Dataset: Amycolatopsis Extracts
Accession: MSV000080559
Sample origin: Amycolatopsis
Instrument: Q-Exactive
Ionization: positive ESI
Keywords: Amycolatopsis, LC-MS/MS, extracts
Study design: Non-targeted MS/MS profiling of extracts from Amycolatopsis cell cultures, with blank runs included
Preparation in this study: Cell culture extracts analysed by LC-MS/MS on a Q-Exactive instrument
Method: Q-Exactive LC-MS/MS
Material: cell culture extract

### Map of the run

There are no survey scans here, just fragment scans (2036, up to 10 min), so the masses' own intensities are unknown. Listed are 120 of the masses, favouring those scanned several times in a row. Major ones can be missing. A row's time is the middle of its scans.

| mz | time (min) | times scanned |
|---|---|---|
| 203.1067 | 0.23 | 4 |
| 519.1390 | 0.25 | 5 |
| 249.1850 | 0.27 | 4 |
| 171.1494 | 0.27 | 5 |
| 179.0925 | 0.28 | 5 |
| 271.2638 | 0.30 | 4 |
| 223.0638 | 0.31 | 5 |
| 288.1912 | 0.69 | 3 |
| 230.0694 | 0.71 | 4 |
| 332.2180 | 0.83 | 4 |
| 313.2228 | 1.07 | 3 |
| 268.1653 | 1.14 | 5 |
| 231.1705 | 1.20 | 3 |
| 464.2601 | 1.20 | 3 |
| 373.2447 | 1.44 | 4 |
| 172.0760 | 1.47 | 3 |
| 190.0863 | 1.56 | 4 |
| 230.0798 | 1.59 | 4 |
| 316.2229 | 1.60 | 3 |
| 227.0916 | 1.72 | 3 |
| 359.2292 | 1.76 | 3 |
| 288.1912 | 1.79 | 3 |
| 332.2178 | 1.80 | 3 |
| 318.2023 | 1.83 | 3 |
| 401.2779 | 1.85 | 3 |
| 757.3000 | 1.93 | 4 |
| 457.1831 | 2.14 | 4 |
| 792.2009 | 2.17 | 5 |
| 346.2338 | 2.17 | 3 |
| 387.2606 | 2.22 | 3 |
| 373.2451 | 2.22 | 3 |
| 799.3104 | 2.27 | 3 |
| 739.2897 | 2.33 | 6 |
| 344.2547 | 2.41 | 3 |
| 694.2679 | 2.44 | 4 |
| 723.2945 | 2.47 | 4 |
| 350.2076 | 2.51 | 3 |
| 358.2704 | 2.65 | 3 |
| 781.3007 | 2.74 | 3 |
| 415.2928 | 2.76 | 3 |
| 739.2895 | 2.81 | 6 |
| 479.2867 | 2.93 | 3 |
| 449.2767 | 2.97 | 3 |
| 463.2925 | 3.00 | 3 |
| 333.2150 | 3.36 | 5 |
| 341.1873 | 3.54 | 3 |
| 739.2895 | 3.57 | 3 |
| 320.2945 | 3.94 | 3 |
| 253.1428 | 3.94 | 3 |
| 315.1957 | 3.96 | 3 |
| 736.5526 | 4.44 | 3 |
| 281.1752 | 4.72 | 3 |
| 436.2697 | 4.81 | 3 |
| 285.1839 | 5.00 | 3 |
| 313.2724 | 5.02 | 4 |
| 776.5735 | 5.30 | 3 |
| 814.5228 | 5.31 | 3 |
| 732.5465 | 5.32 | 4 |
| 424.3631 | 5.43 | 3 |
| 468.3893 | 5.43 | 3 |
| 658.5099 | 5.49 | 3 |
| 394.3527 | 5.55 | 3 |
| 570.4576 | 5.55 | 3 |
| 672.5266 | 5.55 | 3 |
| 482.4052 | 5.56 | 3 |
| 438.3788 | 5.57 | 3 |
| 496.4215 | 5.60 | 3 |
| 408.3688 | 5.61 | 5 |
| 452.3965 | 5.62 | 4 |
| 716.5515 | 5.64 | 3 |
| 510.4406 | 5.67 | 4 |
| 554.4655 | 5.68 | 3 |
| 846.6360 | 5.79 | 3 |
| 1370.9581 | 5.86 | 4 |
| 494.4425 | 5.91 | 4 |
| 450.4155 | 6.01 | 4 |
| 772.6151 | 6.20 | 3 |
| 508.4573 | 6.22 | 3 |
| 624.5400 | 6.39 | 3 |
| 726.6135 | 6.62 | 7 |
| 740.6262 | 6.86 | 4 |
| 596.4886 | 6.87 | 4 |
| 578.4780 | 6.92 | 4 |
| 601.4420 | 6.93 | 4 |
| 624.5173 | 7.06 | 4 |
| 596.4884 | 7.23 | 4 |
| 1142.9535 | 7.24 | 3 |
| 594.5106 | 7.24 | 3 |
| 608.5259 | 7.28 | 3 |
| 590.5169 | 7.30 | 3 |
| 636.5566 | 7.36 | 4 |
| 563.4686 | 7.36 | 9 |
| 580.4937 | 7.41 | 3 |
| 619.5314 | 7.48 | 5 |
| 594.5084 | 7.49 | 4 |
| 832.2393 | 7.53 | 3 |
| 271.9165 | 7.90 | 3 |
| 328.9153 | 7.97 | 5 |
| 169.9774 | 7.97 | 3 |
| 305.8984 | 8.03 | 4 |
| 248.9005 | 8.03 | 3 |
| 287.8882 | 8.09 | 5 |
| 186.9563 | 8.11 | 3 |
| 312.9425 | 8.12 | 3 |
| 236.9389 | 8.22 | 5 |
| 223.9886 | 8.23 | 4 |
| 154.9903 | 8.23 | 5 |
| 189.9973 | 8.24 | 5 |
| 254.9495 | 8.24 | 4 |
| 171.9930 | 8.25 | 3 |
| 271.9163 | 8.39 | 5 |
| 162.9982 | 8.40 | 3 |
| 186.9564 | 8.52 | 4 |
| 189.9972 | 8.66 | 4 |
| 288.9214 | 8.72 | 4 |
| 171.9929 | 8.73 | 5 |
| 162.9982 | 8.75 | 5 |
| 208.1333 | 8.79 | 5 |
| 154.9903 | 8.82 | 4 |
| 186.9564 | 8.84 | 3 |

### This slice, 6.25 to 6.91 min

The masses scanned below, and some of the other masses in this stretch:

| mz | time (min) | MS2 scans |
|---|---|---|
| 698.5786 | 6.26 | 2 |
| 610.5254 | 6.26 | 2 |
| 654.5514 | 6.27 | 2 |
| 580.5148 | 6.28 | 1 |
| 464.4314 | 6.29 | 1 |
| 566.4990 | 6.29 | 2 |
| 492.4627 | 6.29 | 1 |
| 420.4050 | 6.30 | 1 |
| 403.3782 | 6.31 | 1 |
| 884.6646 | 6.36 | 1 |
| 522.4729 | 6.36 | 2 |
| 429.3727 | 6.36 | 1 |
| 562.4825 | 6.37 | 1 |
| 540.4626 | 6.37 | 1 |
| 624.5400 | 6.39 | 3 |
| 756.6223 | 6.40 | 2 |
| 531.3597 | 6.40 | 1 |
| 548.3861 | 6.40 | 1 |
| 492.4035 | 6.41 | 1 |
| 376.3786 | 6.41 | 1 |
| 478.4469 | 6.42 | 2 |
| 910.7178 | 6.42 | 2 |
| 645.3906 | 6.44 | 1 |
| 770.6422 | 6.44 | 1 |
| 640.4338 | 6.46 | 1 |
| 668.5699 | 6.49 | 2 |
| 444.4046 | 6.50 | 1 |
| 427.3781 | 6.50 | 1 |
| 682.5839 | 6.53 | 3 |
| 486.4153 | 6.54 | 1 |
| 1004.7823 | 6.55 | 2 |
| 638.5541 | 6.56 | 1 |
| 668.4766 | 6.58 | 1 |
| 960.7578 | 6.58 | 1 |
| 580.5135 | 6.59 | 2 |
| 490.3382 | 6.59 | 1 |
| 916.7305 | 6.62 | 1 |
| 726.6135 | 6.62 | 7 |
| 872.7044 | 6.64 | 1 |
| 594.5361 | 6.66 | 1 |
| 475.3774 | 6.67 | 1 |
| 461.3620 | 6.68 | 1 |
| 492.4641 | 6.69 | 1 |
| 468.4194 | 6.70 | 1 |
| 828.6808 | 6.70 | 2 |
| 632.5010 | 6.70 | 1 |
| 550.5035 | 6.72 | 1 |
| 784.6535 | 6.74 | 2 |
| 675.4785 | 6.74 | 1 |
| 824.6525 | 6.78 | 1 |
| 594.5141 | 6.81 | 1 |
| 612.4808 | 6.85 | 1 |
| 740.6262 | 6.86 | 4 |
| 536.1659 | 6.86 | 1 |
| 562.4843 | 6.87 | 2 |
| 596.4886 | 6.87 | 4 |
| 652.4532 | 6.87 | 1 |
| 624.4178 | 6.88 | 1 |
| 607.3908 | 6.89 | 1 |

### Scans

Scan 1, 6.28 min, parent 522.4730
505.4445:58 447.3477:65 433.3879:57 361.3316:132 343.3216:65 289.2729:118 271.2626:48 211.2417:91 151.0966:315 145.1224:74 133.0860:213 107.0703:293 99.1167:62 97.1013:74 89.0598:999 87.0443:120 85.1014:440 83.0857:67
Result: Tentatively CCCCCCCCCCCCCOCCOCCOCCOCCOCCOCCCCCC or a related isomer (C29H60O6, [M+NH4]+).
Assigned peaks: 83.0857 C6H11+ | 85.1014 C6H13+ | 87.0443 C4H7O2+ | 97.1013 C7H13+ | 99.1167 C7H15+ | 107.0703 C4H11O3+ | 145.1224 C8H17O2+ | 151.0966 C6H15O4+ | 211.2417 C15H31+ | 271.2626 C17H35O2+ | 289.2729 C17H37O3+ | 361.3316 C21H45O4+ | 433.3879 C25H53O5+ (loss of C4H11NO) | 505.4445 C29H61O6+ (loss of NH3)

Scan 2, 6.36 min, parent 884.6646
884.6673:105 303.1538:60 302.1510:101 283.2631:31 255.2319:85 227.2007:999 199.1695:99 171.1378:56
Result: Likely formula C46H90O14 ([M+NH4]+, ion C46H94NO14+).
Assigned peaks: 171.1378 C10H19O2+ | 199.1695 C12H23O2+ | 227.2007 C14H27O2+ | 255.2319 C16H31O2+ | 302.1510 C18H22O4+• | 884.6673 C46H94NO14+ precursor

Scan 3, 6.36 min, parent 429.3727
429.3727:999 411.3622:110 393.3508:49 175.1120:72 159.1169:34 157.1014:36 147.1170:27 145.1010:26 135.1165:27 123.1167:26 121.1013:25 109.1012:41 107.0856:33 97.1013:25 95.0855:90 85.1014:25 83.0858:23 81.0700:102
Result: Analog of 7-Oxocholesterol (CC(C)CCCC(C)C1CCC2C3C(=O)C=C4CC(O)CCC4(C)C3CCC12C); mass difference +28.0313, +C2H4. 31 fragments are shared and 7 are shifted. Ion C29H49O2+, neutral C29H48O2. The scaffold is a hypothesis.
Assigned peaks: 81.0700 C6H9+ | 83.0858 C6H11+ | 85.1014 C6H13+ | 95.0855 C7H11+ | 97.1013 C7H13+ | 107.0856 C8H11+ | 109.1012 C8H13+ | 121.1013 C9H13+ | 123.1167 C9H15+ | 135.1165 C10H15+ | 145.1010 C11H13+ | 147.1170 C11H15+ | 157.1014 C12H13+ | 159.1169 C12H15+ | 175.1120 C12H15O+ | 393.3508 C29H45+ (loss of 2 H2O) | 411.3622 C29H47O+ (loss of H2O) | 429.3727 C29H49O2+ precursor

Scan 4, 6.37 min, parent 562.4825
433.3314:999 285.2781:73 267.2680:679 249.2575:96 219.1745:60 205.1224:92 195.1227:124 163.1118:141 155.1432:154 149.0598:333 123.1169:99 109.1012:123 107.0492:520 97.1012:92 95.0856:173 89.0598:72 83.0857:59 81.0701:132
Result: Likely formula C35H60O4 ([M+NH4]+, ion C35H64NO4+).
Assigned peaks: 81.0701 C6H9+ | 83.0857 C6H11+ | 95.0856 C7H11+ | 97.1012 C7H13+ | 107.0492 C7H7O+ | 109.1012 C8H13+ | 123.1169 C9H15+ | 149.0598 C9H9O2+ | 155.1432 C10H19O+ | 163.1118 C11H15O+ | 205.1224 C13H17O2+ | 219.1745 C15H23O+ | 249.2575 C18H33+ | 267.2680 C18H35O+ | 285.2781 C18H37O2+ | 433.3314 C27H45O4+
Chance of each structure for C35H60O4 [M+NH4]+: 3-(3,5-ditert-butyl-4-hydroxyphenyl)propanoyl octadecanoate, CCCCCCCCCCCCCCCCCC(=O)OC(=O)CCc1cc(C(C)(C)C)c(O)c(C(C)(C)C)c1: 10% | none of these: 90%

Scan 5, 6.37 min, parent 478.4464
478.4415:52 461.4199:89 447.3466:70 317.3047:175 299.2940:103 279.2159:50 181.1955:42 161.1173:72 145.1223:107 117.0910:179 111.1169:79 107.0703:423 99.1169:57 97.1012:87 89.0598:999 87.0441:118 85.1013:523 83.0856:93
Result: Likely formula C27H56O5 ([M+NH4]+, ion C27H60NO5+).
Assigned peaks: 83.0856 C6H11+ | 85.1013 C6H13+ | 87.0441 C4H7O2+ | 97.1012 C7H13+ | 99.1169 C7H15+ | 107.0703 C4H11O3+ | 111.1169 C8H15+ | 117.0910 C6H13O2+ | 145.1223 C8H17O2+ | 161.1173 C8H17O3+ | 181.1955 C13H25+ | 279.2159 C14H31O5+ | 317.3047 C19H41O3+ | 461.4199 C27H57O5+ (loss of NH3) | 478.4415 C27H60NO5+ precursor

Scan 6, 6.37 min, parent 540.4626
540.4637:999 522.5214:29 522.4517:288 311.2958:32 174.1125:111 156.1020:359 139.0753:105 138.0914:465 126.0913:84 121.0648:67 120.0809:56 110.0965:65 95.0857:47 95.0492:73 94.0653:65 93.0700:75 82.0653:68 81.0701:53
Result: Tentative composition C32H62NO5+.
Assigned peaks: 81.0701 C6H9+ | 82.0653 C5H8N+ | 93.0700 C7H9+ | 94.0653 C6H8N+ | 95.0492 C6H7O+ | 95.0857 C7H11+ | 110.0965 C7H12N+ | 120.0809 C8H10N+ | 121.0648 C8H9O+ | 126.0913 C7H12NO+ | 138.0914 C8H12NO+ | 139.0753 C8H11O2+ | 156.1020 C8H14NO2+ | 174.1125 C8H16NO3+ | 311.2958 C20H39O2+ | 522.4517 C32H60NO4+ (loss of H2O) | 540.4637 C32H62NO5+ precursor

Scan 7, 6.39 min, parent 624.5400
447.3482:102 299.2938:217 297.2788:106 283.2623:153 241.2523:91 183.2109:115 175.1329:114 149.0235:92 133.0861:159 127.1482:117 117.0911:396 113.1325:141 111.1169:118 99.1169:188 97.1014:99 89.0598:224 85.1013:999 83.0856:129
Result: Likely formula C34H70O8 ([M+NH4]+, ion C34H74NO8+). Likely class: Organooxygen compounds.
Assigned peaks: 83.0856 C6H11+ | 85.1013 C6H13+ | 97.1014 C7H13+ | 99.1169 C7H15+ | 111.1169 C8H15+ | 113.1325 C8H17+ | 117.0911 C6H13O2+ | 127.1482 C9H19+ | 175.1329 C9H19O3+ | 183.2109 C13H27+ | 241.2523 C16H33O+ | 283.2623 C18H35O2+ | 297.2788 C19H37O2+ | 299.2938 C19H39O2+
Chance of each structure for C34H70O8 [M+NH4]+: CCCCCCCCCCCCCOCC(C)OCC(C)OCC(C)OCC(C)OCC(C)OCC(C)OCC(C)O (in silico): 21% | none of these: 79%

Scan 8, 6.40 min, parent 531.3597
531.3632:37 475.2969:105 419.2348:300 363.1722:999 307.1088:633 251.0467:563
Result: Likely formula C32H51O4P ([M+H]+, ion C32H52O4P+). Likely class: Organic phosphoric acids and derivatives.
Assigned peaks: 251.0467 C12H12O4P+ | 307.1088 C16H20O4P+ | 363.1722 C20H28O4P+ | 419.2348 C24H36O4P+ | 475.2969 C28H44O4P+ (loss of C4H8) | 531.3632 C32H52O4P+ precursor
Chance of each structure for C32H51O4P [M+H]+: CCCCOP(=O)(Oc1ccc(C(C)(C)C)cc1C(C)(C)C)Oc1ccc(C(C)(C)C)cc1C(C)(C)C (in silico): 16% | none of these: 84%

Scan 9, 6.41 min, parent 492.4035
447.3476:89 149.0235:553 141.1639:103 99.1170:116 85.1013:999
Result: Likely formula C30H50O4 ([M+NH4]+, ion C30H54NO4+). Likely class: Benzene and substituted derivatives.
Assigned peaks: 85.1013 C6H13+ | 99.1170 C7H15+ | 141.1639 C10H21+ | 149.0235 C8H5O3+ | 447.3476 C28H47O4+ (loss of C2H7N)
Chance of each structure for C30H50O4 [M+NH4]+: Diundecyl phthalate, CCCCCCCCCCCOC(=O)c1ccccc1C(=O)OCCCCCCCCCCC: 4% | bis(9-methyldecyl) benzene-1,4-dicarboxylate, CC(C)CCCCCCCCOC(=O)c1ccc(C(=O)OCCCCCCCCC(C)C)cc1: 3% | CCCCCCCCCCCCOC(=O)c1ccc(C(=O)OCCCCCCCCCC)cc1 (in silico): 3% | none of these: 90%

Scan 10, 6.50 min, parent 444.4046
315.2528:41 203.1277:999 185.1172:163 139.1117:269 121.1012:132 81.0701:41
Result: The ion is C26H54NO4+. Likely class: Fatty Acyls.
Assigned peaks: 81.0701 C6H9+ | 121.1012 C9H13+ | 139.1117 C9H15O+ | 185.1172 C10H17O3+ | 203.1277 C10H19O4+ | 315.2528 C18H35O4+

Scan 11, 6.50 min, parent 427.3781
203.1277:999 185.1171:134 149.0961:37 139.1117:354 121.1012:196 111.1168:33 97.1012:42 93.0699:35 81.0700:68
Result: Likely formula C26H50O4 ([M+H]+, ion C26H51O4+). Likely class: Fatty Acyls.
Assigned peaks: 81.0700 C6H9+ | 97.1012 C7H13+ | 121.1012 C9H13+ | 139.1117 C9H15O+ | 185.1171 C10H17O3+ | 203.1277 C10H19O4+
Chance of each structure for C26H50O4 [M+H]+: bis (2ethylhexyl) sebacate, CCCCC(CC)COC(=O)CCCCCCCCC(=O)OCC(CC)CCCC: 23% | Dioctyl sebacate, CCCCCCCCOC(=O)CCCCCCCCC(=O)OCCCCCCCC: 9% | 10-O-(2-ethylhexyl) 1-O-octyl decanedioate, CCCCCCCCOC(=O)CCCCCCCCC(=O)OCC(CC)CCCC: 5% | bis(6-methylheptyl) decanedioate, CC(C)CCCCCOC(=O)CCCCCCCCC(=O)OCCCCCC(C)C: 4% | none of these: 59%

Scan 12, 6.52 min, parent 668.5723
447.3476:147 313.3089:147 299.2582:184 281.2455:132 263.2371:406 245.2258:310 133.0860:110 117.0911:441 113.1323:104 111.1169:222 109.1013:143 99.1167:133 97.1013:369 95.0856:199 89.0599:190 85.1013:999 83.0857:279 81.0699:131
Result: Likely formula C36H74O9 ([M+NH4]+, ion C36H78NO9+). Likely class: Organooxygen compounds.
Assigned peaks: 81.0699 C6H9+ | 83.0857 C6H11+ | 85.1013 C6H13+ | 95.0856 C7H11+ | 97.1013 C7H13+ | 99.1167 C7H15+ | 109.1013 C8H13+ | 111.1169 C8H15+ | 113.1323 C8H17+ | 117.0911 C6H13O2+ | 245.2258 C18H29+ | 263.2371 C18H31O+ | 299.2582 C18H35O3+ | 313.3089 C20H41O2+
Chance of each structure for C36H74O9 [M+NH4]+: CCCCCCCCCCCCCCCOCC(C)OCC(C)OCC(C)OCC(C)OCC(C)OCCOCCOCCO: 5% | CCCCCCCCCCCCCCOCC(C)OCC(C)OCC(C)OCC(C)OCC(C)OCC(C)OCCOCCO: 4% | CCCCCCCCCCCCCOCC(C)OCC(C)OCC(C)OCC(C)OCC(C)OCC(C)OCCOCCOC (in silico): 3% | none of these: 88%

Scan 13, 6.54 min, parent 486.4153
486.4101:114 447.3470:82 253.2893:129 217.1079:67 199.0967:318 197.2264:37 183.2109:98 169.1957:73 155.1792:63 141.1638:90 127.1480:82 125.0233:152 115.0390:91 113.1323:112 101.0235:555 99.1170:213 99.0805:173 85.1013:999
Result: The ion is C28H56NO5+.
Assigned peaks: 85.1013 C6H13+ | 99.0805 C6H11O+ | 99.1170 C7H15+ | 101.0235 C4H5O3+ | 113.1323 C8H17+ | 115.0390 C5H7O3+ | 125.0233 C6H5O3+ | 127.1480 C9H19+ | 141.1638 C10H21+ | 155.1792 C11H23+ | 169.1957 C12H25+ | 183.2109 C13H27+ | 199.0967 C10H15O4+ | 217.1079 C10H17O5+ | 253.2893 C18H37+ | 486.4101 C28H56NO5+ precursor

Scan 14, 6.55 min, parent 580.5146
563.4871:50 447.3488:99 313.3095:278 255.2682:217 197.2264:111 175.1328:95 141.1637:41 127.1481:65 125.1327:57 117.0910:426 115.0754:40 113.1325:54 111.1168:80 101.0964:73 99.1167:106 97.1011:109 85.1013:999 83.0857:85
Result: Likely formula C32H66O7 ([M+NH4]+, ion C32H70NO7+). Likely class: Organooxygen compounds.
Assigned peaks: 83.0857 C6H11+ | 85.1013 C6H13+ | 97.1011 C7H13+ | 99.1167 C7H15+ | 101.0964 C6H13O+ | 111.1168 C8H15+ | 113.1325 C8H17+ | 115.0754 C6H11O2+ | 117.0910 C6H13O2+ | 125.1327 C9H17+ | 127.1481 C9H19+ | 141.1637 C10H21+ | 175.1328 C9H19O3+ | 197.2264 C14H29+ | 255.2682 C17H35O+ | 313.3095 C20H41O2+ | 563.4871 C32H67O7+ (loss of NH3)
Chance of each structure for C32H66O7 [M+NH4]+: CCCCCCCCCCCCCCOCC(C)OCC(C)OCC(C)OCC(C)OCC(C)OCC(C)O (in silico): 19% | none of these: 81%

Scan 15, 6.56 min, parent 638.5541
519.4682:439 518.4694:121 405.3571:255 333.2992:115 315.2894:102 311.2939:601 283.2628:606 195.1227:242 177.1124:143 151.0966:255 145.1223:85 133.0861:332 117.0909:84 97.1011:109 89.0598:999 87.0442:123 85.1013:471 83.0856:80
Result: Tentative composition C35H76NO8+. A better scan would help confirm this.
Assigned peaks: 83.0856 C6H11+ | 85.1013 C6H13+ | 87.0442 C4H7O2+ | 97.1011 C7H13+ | 117.0909 C6H13O2+ | 145.1223 C8H17O2+ | 151.0966 C6H15O4+ | 195.1227 C8H19O5+ | 283.2628 C18H35O2+ | 311.2939 C20H39O2+ | 315.2894 C19H39O3+ | 333.2992 C19H41O4+ | 405.3571 C23H49O5+ | 518.4694 C34H62O3+•
Chance of each structure for C35H72O8 [M+NH4]+: CCCCCCCCCCCCCCOCC(C)OCC(C)OCC(C)OCC(C)OCC(C)OCC(C)OCC(C)O (in silico): 11% | none of these: 89%

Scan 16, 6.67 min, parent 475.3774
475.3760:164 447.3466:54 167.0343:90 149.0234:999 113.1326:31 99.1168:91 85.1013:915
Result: The ion is C30H51O4+.
Assigned peaks: 85.1013 C6H13+ | 99.1168 C7H15+ | 149.0234 C8H5O3+ | 167.0343 C8H7O4+ | 447.3466 C28H47O4+ (loss of C2H4) | 475.3760 C30H51O4+ precursor

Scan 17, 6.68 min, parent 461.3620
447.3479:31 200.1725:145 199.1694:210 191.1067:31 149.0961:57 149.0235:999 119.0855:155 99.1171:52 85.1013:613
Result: The ion is C29H49O4+.
Assigned peaks: 85.1013 C6H13+ | 99.1171 C7H15+ | 119.0855 C9H11+ | 149.0235 C8H5O3+ | 149.0961 C10H13O+ | 199.1694 C12H23O2+

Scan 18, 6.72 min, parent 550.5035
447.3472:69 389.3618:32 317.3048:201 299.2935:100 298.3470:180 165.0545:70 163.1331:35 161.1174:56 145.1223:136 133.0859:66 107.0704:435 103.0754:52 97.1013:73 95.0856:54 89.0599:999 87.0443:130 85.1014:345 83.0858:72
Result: Likely formula C31H64O6 ([M+NH4]+, ion C31H68NO6+). Likely class: Organooxygen compounds. A better scan would help confirm this.
Assigned peaks: 83.0858 C6H11+ | 85.1014 C6H13+ | 87.0443 C4H7O2+ | 95.0856 C7H11+ | 97.1013 C7H13+ | 103.0754 C5H11O2+ | 107.0704 C4H11O3+ | 145.1223 C8H17O2+ | 161.1174 C8H17O3+ | 298.3470 C20H44N+ | 299.2935 C19H39O2+ | 317.3048 C19H41O3+
Chance of each structure for C31H64O6 [M+NH4]+: CCCCCCCCCCCCCCCCOCC(C)OCC(C)OCC(C)OCC(C)OCC(C)O (in silico): 15% | none of these: 85%

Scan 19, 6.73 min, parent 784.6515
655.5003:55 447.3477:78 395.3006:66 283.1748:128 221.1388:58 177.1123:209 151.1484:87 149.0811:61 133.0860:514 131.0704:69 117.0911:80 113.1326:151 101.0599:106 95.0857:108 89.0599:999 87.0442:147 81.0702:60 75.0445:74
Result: Likely formula C42H86O11 ([M+NH4]+, ion C42H90NO11+).
Assigned peaks: 75.0445 C3H7O2+ | 81.0702 C6H9+ | 87.0442 C4H7O2+ | 95.0857 C7H11+ | 101.0599 C5H9O2+ | 113.1326 C8H17+ | 117.0911 C6H13O2+ | 131.0704 C6H11O3+ | 149.0811 C6H13O4+ | 151.1484 C11H19+ | 283.1748 C12H27O7+ | 395.3006 C20H43O7+ | 655.5003 C34H71O11+

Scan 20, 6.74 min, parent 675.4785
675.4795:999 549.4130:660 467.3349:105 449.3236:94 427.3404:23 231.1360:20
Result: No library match. Formula candidates: C38H68NaO8+, score 0.10.

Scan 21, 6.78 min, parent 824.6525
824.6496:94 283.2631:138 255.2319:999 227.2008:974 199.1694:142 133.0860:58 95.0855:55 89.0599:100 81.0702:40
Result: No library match. No confident formula. Low-mass fragments fit 133.0860 C6H13O3+, 95.0855 C7H11+, 89.0599 C4H9O2+.

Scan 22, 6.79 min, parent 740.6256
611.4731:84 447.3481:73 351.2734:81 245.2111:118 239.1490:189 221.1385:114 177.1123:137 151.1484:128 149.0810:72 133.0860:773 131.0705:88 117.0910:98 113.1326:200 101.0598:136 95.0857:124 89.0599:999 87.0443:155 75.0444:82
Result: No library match. No confident formula. Low-mass fragments fit 151.1484 C11H19+, 133.0860 C6H13O3+, 131.0705 C6H11O3+, 113.1326 C8H17+, 101.0598 C5H9O2+, 95.0857 C7H11+, 89.0599 C4H9O2+, 87.0443 C4H7O2+, 75.0444 C3H7O2+. Often a marker: 133.0860 (polyethylene glycol unit), 89.0599 (polyethylene glycol unit); isomers are possible.

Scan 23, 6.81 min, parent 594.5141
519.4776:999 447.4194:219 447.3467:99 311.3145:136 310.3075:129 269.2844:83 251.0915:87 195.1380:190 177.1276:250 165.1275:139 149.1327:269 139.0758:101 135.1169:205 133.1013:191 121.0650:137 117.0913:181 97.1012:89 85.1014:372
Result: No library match. No confident formula. Low-mass fragments fit 149.1327 C11H17+, 135.1169 C10H15+, 133.1013 C10H13+, 121.0650 C8H9O+, 117.0913 C6H13O2+, 97.1012 C7H13+, 85.1014 C6H13+.

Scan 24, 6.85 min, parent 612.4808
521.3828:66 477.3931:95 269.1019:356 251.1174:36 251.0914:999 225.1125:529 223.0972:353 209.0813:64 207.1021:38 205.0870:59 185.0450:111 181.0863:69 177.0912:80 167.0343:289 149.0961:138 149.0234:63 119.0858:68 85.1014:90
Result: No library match. No confident formula. Low-mass fragments fit 119.0858 C9H11+, 85.1014 C6H13+.

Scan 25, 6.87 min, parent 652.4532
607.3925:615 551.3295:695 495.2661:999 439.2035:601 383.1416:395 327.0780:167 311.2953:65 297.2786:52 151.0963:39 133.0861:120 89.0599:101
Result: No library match. No confident formula. Low-mass fragments fit 133.0861 C6H13O3+, 89.0599 C4H9O2+.

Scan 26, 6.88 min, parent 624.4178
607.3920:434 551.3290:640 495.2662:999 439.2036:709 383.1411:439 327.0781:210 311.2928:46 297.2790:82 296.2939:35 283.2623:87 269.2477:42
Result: Tentative composition C38H59NO4P+.
Assigned peaks: 327.0781 C18H16O4P+ | 383.1411 C22H24O4P+ | 439.2036 C26H32O4P+ | 495.2662 C30H40O4P+ | 551.3290 C34H48O4P+ (loss of C4H11N) | 607.3920 C38H56O4P+ (loss of NH3)
Chance of each structure for C38H55O4P [M+NH4]+: CC(C)(C)c1ccc(OP(=O)(Oc2ccc(C(C)(C)C)cc2C(C)(C)C)Oc2ccc(C(C)(C)C)cc2C(C)(C)C)cc1 (in silico): 17% | none of these: 83%

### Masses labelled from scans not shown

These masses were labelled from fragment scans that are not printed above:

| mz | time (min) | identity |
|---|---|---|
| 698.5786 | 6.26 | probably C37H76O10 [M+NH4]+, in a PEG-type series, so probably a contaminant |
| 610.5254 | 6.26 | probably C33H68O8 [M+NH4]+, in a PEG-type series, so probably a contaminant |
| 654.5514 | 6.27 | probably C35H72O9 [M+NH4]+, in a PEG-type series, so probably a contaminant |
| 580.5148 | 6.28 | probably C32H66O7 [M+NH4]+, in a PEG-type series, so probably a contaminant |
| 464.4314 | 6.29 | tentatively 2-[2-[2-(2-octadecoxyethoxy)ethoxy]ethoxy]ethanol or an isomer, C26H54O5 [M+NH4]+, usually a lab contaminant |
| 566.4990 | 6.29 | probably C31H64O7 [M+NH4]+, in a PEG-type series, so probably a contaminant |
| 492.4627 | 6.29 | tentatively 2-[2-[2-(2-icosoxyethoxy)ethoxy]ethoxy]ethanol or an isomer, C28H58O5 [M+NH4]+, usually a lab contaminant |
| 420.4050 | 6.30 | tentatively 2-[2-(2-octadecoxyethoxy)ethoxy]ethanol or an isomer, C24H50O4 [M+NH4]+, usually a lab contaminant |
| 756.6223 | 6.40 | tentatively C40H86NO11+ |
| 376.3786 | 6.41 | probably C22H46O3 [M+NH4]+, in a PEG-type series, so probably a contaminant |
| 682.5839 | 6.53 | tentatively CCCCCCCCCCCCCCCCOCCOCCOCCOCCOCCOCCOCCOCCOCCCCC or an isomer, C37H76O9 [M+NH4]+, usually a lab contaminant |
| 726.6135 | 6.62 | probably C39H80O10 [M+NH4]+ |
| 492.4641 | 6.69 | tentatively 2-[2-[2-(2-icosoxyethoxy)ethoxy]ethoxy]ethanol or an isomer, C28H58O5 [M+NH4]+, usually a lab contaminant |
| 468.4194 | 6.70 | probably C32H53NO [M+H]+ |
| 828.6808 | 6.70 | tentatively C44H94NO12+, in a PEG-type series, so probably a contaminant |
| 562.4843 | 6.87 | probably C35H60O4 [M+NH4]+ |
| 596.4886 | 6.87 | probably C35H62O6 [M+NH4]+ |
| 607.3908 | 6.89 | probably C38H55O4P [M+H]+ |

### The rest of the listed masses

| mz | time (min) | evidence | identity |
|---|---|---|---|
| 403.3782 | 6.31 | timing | probably [M+H]+ of the molecule that gives 420.4050 (tentatively 2-[2-(2-octadecoxyethoxy)ethoxy]ethanol or an isomer), usually a lab contaminant |
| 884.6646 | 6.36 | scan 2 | probably C46H90O14 [M+NH4]+ |
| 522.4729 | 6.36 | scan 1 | tentatively CCCCCCCCCCCCCOCCOCCOCCOCCOCCOCCCCCC or an isomer, C29H60O6 [M+NH4]+, usually a lab contaminant |
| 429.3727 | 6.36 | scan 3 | C29H49O2+ |
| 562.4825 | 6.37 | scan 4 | probably C35H60O4 [M+NH4]+ |
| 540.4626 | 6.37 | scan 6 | tentatively C32H62NO5+ |
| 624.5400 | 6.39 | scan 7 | probably C34H70O8 [M+NH4]+, in a PEG-type series, so probably a contaminant |
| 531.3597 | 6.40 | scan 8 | probably C32H51O4P [M+H]+ |
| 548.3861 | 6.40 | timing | probably [M+NH4]+ of the molecule that gives 531.3597 (C32H51O4P) |
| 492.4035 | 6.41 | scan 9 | probably C30H50O4 [M+NH4]+ |
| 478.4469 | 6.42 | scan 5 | probably C27H56O5 [M+NH4]+, in a PEG-type series, so probably a contaminant |
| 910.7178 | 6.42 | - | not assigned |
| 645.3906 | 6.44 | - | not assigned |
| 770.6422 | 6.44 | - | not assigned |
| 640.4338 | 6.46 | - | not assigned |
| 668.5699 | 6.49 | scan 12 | probably C36H74O9 [M+NH4]+ |
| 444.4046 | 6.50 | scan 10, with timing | probably [M+NH4]+ of the molecule that gives 427.3781 (C26H50O4) |
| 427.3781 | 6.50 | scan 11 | probably C26H50O4 [M+H]+ |
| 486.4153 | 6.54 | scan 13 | C28H56NO5+ |
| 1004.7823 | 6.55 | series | likely an ethoxylated polymer, one of a series 44.026 Da apart in neutral mass |
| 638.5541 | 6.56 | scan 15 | tentatively C35H76NO8+ |
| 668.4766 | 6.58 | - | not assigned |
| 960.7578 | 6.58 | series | likely an ethoxylated polymer, one of a series 44.026 Da apart in neutral mass |
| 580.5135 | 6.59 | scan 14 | probably C32H66O7 [M+NH4]+, in a PEG-type series, so probably a contaminant |
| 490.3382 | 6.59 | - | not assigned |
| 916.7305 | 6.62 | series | likely an ethoxylated polymer, one of a series 44.026 Da apart in neutral mass |
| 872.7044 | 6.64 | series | likely an ethoxylated polymer, one of a series 44.026 Da apart in neutral mass |
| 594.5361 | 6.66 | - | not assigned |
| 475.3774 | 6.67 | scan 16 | C30H51O4+ |
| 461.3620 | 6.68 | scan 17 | C29H49O4+ |
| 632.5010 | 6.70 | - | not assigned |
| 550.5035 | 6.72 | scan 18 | probably C31H64O6 [M+NH4]+ |
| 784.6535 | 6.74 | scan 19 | probably C42H86O11 [M+NH4]+, in a PEG-type series, so probably a contaminant |
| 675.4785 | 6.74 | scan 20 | not assigned |
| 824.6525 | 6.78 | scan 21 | not assigned |
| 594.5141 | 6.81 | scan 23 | not assigned |
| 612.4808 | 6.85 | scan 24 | not assigned |
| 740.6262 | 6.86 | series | likely an ethoxylated polymer, one of a series 44.026 Da apart in neutral mass |
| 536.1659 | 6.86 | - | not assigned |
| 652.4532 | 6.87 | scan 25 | not assigned |
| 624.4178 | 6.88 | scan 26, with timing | probably [M+NH4]+ of the molecule that gives 607.3908 (C38H55O4P) |

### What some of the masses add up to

- At 6.30 min, 2 masses probably come from one molecule, tentatively 2-[2-(2-octadecoxyethoxy)ethoxy]ethanol or an isomer (C24H50O4), usually a lab contaminant: 420.4050 [M+NH4]+ and 403.3782 [M+H]+.
- At 6.40 min, 2 masses probably come from one molecule, C32H51O4P: 531.3597 [M+H]+ and 548.3861 [M+NH4]+.
- At 6.50 min, 2 masses probably come from one molecule, C26H50O4: 427.3781 [M+H]+ and 444.4046 [M+NH4]+.
- At 6.89 min, 2 masses probably come from one molecule, C38H55O4P: 607.3908 [M+H]+ and 624.4178 [M+NH4]+.